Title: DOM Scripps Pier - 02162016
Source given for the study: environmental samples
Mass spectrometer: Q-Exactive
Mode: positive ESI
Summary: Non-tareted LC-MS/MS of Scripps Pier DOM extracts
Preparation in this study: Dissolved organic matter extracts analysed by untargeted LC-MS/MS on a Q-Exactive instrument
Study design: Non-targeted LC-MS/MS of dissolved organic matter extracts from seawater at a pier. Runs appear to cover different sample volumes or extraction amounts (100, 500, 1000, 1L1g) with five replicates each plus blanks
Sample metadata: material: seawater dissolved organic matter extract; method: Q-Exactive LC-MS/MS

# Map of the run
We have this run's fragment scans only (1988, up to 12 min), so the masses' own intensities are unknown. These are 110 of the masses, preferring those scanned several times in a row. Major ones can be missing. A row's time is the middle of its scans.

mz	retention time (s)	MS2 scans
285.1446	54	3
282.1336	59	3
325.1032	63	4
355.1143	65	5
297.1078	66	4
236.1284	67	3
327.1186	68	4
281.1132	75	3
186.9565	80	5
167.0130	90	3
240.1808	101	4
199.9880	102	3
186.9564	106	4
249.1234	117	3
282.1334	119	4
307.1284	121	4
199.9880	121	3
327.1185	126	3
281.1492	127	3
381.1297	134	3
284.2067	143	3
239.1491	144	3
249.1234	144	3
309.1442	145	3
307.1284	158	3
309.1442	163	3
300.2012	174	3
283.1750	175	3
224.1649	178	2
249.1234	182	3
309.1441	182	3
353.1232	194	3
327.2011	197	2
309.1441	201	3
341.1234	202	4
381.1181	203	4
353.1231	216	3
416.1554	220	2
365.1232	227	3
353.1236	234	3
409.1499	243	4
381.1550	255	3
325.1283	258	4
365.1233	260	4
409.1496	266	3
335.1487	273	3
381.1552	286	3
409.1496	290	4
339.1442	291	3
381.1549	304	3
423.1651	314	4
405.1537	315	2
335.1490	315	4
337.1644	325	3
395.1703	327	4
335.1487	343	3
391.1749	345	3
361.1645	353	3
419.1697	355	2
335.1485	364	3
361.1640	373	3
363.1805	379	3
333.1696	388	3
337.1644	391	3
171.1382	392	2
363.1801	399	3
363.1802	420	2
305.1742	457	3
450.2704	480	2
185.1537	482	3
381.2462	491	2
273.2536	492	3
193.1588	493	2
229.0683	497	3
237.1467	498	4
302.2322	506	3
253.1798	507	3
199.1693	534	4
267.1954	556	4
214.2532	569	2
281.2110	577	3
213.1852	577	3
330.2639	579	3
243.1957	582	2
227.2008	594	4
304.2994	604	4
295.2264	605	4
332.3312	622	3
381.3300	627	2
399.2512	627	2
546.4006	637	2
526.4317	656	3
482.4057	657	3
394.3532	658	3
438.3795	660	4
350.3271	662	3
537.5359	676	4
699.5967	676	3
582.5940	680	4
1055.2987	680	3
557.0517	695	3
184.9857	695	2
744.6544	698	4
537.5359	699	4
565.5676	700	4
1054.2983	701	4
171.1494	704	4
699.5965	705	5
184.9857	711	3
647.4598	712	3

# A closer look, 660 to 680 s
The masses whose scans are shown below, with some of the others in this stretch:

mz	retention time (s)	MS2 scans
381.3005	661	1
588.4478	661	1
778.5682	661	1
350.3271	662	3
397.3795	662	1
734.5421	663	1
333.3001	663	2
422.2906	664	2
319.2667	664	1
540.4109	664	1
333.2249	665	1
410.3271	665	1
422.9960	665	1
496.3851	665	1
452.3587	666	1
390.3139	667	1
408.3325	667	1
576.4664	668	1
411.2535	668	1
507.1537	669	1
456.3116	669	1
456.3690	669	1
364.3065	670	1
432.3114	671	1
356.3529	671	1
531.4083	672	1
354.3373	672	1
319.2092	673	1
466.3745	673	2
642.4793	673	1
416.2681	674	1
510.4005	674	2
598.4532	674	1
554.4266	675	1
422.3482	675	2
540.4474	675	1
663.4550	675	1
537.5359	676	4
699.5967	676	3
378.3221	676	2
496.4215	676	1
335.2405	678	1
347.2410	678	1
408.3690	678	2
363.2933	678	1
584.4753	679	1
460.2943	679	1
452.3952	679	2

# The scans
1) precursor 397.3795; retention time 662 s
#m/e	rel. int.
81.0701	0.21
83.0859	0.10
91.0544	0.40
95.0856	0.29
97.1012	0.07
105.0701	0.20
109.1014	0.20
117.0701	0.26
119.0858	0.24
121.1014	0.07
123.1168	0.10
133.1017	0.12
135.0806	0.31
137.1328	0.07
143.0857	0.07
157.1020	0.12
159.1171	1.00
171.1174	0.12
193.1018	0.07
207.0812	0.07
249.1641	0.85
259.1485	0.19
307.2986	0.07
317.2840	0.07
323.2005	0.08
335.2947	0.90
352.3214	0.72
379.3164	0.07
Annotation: Neutral losses: C2H7N to 352.3214. By mass alone: 159.1171 C12H15+, 135.0806 C9H11O+, 117.0701 C9H9+, 95.0856 C7H11+, 91.0544 C7H7+. Often a marker: 91.0544 (benzyl or tropylium); isomers are possible.

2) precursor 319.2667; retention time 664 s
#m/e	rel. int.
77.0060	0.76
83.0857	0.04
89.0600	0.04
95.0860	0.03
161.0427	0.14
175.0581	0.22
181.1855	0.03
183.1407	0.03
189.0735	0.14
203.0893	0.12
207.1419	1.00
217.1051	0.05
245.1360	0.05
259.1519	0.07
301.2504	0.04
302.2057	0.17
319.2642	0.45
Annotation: Ranked ion formulas (unconfirmed): C18H39O2S+, score 0.09.

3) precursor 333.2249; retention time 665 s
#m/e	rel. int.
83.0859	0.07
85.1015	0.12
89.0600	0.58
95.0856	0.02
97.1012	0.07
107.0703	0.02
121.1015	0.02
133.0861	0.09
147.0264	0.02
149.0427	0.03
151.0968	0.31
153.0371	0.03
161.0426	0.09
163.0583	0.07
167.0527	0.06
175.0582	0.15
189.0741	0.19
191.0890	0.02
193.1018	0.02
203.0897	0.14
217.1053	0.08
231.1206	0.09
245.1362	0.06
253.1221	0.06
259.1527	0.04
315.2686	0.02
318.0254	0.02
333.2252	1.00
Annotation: By mass alone: 151.0968 C6H15O4+, 133.0861 C6H13O3+, 97.1012 C7H13+, 89.0600 C4H9O2+, 85.1015 C6H13+. Often a marker: 133.0861 (polyethylene glycol unit), 89.0600 (polyethylene glycol unit); isomers are possible.

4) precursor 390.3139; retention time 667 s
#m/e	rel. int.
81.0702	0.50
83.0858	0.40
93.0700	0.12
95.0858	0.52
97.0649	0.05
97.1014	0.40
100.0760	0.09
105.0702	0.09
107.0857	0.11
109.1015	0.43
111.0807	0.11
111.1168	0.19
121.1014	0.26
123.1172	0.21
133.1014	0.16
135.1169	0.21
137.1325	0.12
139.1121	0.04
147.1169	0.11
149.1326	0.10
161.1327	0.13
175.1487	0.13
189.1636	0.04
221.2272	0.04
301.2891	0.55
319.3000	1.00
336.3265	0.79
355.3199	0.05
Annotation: By mass alone: 109.1015 C8H13+, 97.1014 C7H13+, 95.0858 C7H11+, 83.0858 C6H11+, 81.0702 C6H9+.

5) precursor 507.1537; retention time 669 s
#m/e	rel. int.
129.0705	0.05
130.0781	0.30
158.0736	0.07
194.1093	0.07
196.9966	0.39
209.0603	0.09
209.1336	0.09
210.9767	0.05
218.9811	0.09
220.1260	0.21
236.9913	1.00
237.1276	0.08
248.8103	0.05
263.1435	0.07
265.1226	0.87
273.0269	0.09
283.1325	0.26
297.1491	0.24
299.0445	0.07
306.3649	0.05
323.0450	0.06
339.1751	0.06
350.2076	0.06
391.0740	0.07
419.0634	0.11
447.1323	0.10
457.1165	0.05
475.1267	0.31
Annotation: Reads as calcium adduct ion (CaC15H35N2O12S+). Estimated probability 0.63.

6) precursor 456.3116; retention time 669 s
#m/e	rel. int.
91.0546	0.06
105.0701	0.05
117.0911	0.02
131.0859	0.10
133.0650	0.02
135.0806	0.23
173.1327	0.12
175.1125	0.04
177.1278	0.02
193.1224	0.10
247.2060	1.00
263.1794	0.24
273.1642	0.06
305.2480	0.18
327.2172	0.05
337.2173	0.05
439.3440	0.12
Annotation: Ion formula probably C28H42NO4+. Estimated probability 0.78.

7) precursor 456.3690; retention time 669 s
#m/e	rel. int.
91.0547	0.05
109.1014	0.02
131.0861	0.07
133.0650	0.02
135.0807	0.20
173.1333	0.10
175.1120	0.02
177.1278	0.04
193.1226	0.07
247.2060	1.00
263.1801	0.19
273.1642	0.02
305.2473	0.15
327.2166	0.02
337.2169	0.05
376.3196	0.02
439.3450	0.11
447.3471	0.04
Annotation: Ion C26H50NO5+, likely [M+NH4]+ of C26H46O5; structure open. Estimated probability 0.86. Class: Benzene and substituted derivatives.
Chance of each structure for C26H46O5 [M+NH4]+:
  CC(O)COC(C)COC(C)COC(C)COc1ccc(C(C)(C)CC(C)(C)C)cc1 (in silico): 0.11
  something else: 0.89

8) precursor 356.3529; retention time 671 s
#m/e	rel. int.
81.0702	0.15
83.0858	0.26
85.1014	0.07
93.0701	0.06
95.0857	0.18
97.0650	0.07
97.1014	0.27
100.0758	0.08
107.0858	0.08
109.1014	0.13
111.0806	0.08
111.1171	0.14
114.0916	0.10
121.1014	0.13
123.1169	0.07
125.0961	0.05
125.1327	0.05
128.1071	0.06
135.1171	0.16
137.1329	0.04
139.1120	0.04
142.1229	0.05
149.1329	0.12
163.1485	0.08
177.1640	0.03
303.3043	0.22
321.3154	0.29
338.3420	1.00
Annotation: The ion is C22H46NO2+. Estimated probability 1.00. Class: Fatty Acyls.

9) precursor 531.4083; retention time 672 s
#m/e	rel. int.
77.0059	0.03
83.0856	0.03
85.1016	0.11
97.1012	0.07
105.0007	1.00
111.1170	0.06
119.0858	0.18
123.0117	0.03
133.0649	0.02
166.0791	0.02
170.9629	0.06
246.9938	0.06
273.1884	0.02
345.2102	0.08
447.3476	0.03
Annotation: Ion C30H59O5S+, likely [M+H]+ of C30H58O5S; structure open. Estimated probability 0.95. Class: Carboxylic acids and derivatives.

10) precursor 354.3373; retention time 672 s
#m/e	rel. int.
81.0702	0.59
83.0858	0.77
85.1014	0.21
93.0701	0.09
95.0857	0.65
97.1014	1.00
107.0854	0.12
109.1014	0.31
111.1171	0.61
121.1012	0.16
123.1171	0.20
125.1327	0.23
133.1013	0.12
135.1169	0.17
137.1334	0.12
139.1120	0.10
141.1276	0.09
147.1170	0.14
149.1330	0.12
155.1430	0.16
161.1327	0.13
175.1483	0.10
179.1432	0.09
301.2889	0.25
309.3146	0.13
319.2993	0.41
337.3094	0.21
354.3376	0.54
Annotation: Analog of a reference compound (NCCCCCCCCCCCCCCCC(=O)C1CCCCC1); mass difference +15.9949, +O. So [M+H]+ of C22H43NO2. Treat the relationship as a lead only.

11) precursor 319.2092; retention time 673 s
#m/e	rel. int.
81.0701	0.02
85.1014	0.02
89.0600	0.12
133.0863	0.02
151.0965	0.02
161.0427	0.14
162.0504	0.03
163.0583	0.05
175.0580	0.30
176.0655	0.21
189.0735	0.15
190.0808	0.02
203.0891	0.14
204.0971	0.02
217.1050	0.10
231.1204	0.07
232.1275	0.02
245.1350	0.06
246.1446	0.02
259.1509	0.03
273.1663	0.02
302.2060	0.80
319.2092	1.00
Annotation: By mass alone: 89.0600 C4H9O2+. Ranked ion formulas (unconfirmed): C20H31OS+, score 0.40.

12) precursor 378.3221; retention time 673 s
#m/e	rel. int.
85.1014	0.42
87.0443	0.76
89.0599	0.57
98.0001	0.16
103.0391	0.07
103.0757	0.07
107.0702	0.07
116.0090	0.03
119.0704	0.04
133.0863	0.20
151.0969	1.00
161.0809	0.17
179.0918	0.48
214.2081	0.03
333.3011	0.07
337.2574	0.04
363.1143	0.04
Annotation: Ion C20H44NO5+, likely [M+NH4]+ of C20H40O5; structure open. Estimated probability 0.94.

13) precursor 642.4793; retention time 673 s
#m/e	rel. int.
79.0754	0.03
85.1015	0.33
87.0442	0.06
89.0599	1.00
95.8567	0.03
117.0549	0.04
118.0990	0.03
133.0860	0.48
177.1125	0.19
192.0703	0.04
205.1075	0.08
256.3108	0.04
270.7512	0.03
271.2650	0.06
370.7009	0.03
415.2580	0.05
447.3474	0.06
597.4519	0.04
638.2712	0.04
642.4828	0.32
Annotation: Ion C32H68NO11+, likely [M+NH4]+ of C32H64O11; structure open. Estimated probability 0.94. Class: Carboxylic acids and derivatives.

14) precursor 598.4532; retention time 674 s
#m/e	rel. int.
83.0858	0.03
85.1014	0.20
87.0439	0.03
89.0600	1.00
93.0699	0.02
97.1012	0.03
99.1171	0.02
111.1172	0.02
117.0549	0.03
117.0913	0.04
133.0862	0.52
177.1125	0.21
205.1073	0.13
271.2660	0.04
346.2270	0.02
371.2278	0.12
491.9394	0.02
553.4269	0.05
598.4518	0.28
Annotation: Ion C30H64NO10+, likely [M+NH4]+ of C30H60O10; structure open. Estimated probability 0.97.
Chance of each structure for C30H60O10 [M+NH4]+:
  CCCCCCCCCCCCCC(=O)OCCOCCOCCOCCOCCOCCOCCOCCO: 0.22
  something else: 0.78

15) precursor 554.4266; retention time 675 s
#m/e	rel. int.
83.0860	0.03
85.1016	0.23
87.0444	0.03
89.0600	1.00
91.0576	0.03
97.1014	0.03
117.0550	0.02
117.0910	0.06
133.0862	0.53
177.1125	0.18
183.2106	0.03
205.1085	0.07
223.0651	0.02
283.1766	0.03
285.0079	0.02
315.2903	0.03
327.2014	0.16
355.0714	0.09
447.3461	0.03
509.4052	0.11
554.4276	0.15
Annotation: Ion C28H60NO9+, likely [M+NH4]+ of C28H56O9; structure open. Estimated probability 0.94. Class: Carboxylic acids and derivatives.
Chance of each structure for C28H56O9 [M+NH4]+:
  CCCCCCCCCCCCCOCCOCCOCCOCCOCCOCCOCCOC=O (in silico): 0.14
  something else: 0.86

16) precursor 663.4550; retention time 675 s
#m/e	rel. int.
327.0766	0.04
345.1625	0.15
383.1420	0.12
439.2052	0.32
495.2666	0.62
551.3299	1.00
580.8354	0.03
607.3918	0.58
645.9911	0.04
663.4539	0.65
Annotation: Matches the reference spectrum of Tris(2,4-di-tert-butylphenyl)phosphate. Formula C42H63O4P, ion [M+H]+, structure CC(C)(C)c1ccc(OP(=O)(Oc2ccc(C(C)(C)C)cc2C(C)(C)C)Oc2ccc(C(C)(C)C)cc2C(C)(C)C)c(C(C)(C)C)c1.

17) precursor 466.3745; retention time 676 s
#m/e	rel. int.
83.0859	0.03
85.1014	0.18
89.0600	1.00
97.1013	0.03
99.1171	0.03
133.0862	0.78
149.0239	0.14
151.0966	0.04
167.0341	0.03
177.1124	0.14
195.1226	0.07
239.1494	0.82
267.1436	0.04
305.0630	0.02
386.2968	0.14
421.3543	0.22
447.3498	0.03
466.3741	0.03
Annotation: Ion C24H52NO7+, likely [M+NH4]+ of C24H48O7; structure open. Estimated probability 0.95. Class: Carboxylic acids and derivatives.

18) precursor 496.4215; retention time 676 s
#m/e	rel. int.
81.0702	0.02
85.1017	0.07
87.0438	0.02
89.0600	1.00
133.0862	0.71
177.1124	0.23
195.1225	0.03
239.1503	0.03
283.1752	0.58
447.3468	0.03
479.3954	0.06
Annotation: Ion C26H58NO7+, likely [M+NH4]+ of C26H54O7; structure open. Estimated probability 0.92.

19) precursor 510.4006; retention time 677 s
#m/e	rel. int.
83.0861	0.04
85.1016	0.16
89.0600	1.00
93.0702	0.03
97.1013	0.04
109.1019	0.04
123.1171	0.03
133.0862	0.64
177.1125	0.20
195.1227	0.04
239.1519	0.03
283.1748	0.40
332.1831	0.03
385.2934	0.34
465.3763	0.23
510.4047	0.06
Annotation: Ion C26H56NO8+, likely [M+NH4]+ of C26H52O8; structure open. Estimated probability 0.78.

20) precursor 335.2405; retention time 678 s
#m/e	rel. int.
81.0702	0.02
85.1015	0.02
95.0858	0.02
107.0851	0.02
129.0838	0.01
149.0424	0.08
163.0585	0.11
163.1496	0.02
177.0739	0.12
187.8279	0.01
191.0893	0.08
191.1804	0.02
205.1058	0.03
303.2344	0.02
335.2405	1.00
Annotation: Formula only (level 4): ion C21H35OS+; adduct uncertain.

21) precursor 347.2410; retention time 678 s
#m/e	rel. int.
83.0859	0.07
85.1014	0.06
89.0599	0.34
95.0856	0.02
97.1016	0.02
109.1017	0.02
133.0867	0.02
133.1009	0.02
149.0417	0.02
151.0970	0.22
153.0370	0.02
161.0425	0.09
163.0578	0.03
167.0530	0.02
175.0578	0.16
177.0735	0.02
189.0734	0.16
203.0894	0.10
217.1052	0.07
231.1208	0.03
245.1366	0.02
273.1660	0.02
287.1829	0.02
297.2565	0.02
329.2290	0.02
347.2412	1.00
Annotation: By mass alone: 151.0970 C6H15O4+, 95.0856 C7H11+, 89.0599 C4H9O2+, 85.1014 C6H13+, 83.0859 C6H11+. Often a marker: 89.0599 (polyethylene glycol unit); isomers are possible.

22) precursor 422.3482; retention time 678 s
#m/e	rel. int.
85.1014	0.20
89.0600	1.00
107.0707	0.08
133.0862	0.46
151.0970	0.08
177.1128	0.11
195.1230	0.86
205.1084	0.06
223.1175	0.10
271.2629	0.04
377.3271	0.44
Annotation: Ion C22H48NO6+, likely [M+NH4]+ of C22H44O6; structure open. Estimated probability 0.94. Class: Carboxylic acids and derivatives.
Chance of each structure for C22H44O6 [M+NH4]+:
  CCCCCCCCCCCCCOCCOCCOCCOCCOC=O (in silico): 0.12
  something else: 0.88

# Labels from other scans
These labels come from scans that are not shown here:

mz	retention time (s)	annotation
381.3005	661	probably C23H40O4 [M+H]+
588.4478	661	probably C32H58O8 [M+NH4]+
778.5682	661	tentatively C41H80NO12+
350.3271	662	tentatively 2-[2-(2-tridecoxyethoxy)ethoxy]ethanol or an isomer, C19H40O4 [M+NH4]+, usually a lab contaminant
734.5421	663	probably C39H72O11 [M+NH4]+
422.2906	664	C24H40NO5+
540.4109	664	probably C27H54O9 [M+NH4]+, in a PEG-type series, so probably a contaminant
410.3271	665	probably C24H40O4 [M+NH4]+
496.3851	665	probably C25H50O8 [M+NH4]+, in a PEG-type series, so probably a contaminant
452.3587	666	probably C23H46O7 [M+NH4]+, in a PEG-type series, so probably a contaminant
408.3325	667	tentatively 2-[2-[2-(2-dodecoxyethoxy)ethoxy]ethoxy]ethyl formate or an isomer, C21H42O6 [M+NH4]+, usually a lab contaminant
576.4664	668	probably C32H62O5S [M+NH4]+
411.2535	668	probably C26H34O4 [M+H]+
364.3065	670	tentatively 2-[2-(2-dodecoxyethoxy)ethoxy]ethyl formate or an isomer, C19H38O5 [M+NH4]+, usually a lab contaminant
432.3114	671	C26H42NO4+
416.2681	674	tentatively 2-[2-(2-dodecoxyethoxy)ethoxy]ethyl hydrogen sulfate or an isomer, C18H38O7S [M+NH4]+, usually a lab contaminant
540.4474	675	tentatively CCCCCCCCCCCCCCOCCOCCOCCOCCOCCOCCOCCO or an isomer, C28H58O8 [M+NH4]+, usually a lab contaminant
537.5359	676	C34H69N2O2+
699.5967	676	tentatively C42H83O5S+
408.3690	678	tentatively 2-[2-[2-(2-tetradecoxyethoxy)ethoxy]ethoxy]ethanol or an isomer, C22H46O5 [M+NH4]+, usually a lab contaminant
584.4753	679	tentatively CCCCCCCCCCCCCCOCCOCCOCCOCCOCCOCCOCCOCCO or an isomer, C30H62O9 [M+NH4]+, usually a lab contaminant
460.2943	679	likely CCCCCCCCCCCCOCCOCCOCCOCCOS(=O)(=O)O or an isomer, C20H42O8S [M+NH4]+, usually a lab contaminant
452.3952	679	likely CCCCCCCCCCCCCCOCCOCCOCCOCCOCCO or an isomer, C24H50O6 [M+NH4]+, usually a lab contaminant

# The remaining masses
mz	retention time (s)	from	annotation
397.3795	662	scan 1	unknown
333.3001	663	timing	probably [M+H]+ of the molecule that gives 350.3271 (tentatively 2-[2-(2-tridecoxyethoxy)ethoxy]ethanol or an isomer), usually a lab contaminant
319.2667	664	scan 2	unknown
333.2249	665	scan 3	unknown
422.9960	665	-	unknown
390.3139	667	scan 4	unknown
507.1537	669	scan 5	probably a calcium adduct ion
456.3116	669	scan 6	tentatively C28H42NO4+
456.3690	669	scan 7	probably C26H46O5 [M+NH4]+
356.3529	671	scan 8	C22H46NO2+
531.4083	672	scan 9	probably C30H58O5S [M+H]+
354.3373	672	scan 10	probably C22H43NO2 [M+H]+
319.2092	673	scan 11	unknown
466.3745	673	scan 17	probably C24H48O7 [M+NH4]+, in a PEG-type series, so probably a contaminant
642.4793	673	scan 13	probably C32H64O11 [M+NH4]+, in a PEG-type series, so probably a contaminant
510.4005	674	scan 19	probably C26H52O8 [M+NH4]+, in a PEG-type series, so probably a contaminant
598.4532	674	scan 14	probably C30H60O10 [M+NH4]+, in a PEG-type series, so probably a contaminant
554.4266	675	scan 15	probably C28H56O9 [M+NH4]+, in a PEG-type series, so probably a contaminant
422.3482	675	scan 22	probably C22H44O6 [M+NH4]+, in a PEG-type series, so probably a contaminant
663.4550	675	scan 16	putatively Tris(2,4-di-tert-butylphenyl)phosphate, C42H63O4P [M+H]+, usually a lab contaminant
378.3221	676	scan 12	probably C20H40O5 [M+NH4]+, in a PEG-type series, so probably a contaminant
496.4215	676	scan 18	probably C26H54O7 [M+NH4]+, in a PEG-type series, so probably a contaminant
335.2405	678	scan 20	C21H35OS+
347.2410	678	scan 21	unknown
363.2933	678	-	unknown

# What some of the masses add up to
- At 662 s, 2 masses probably come from one molecule, tentatively 2-[2-(2-tridecoxyethoxy)ethoxy]ethanol or an isomer (C19H40O4), usually a lab contaminant: 350.3271 [M+NH4]+ and 333.3001 [M+H]+.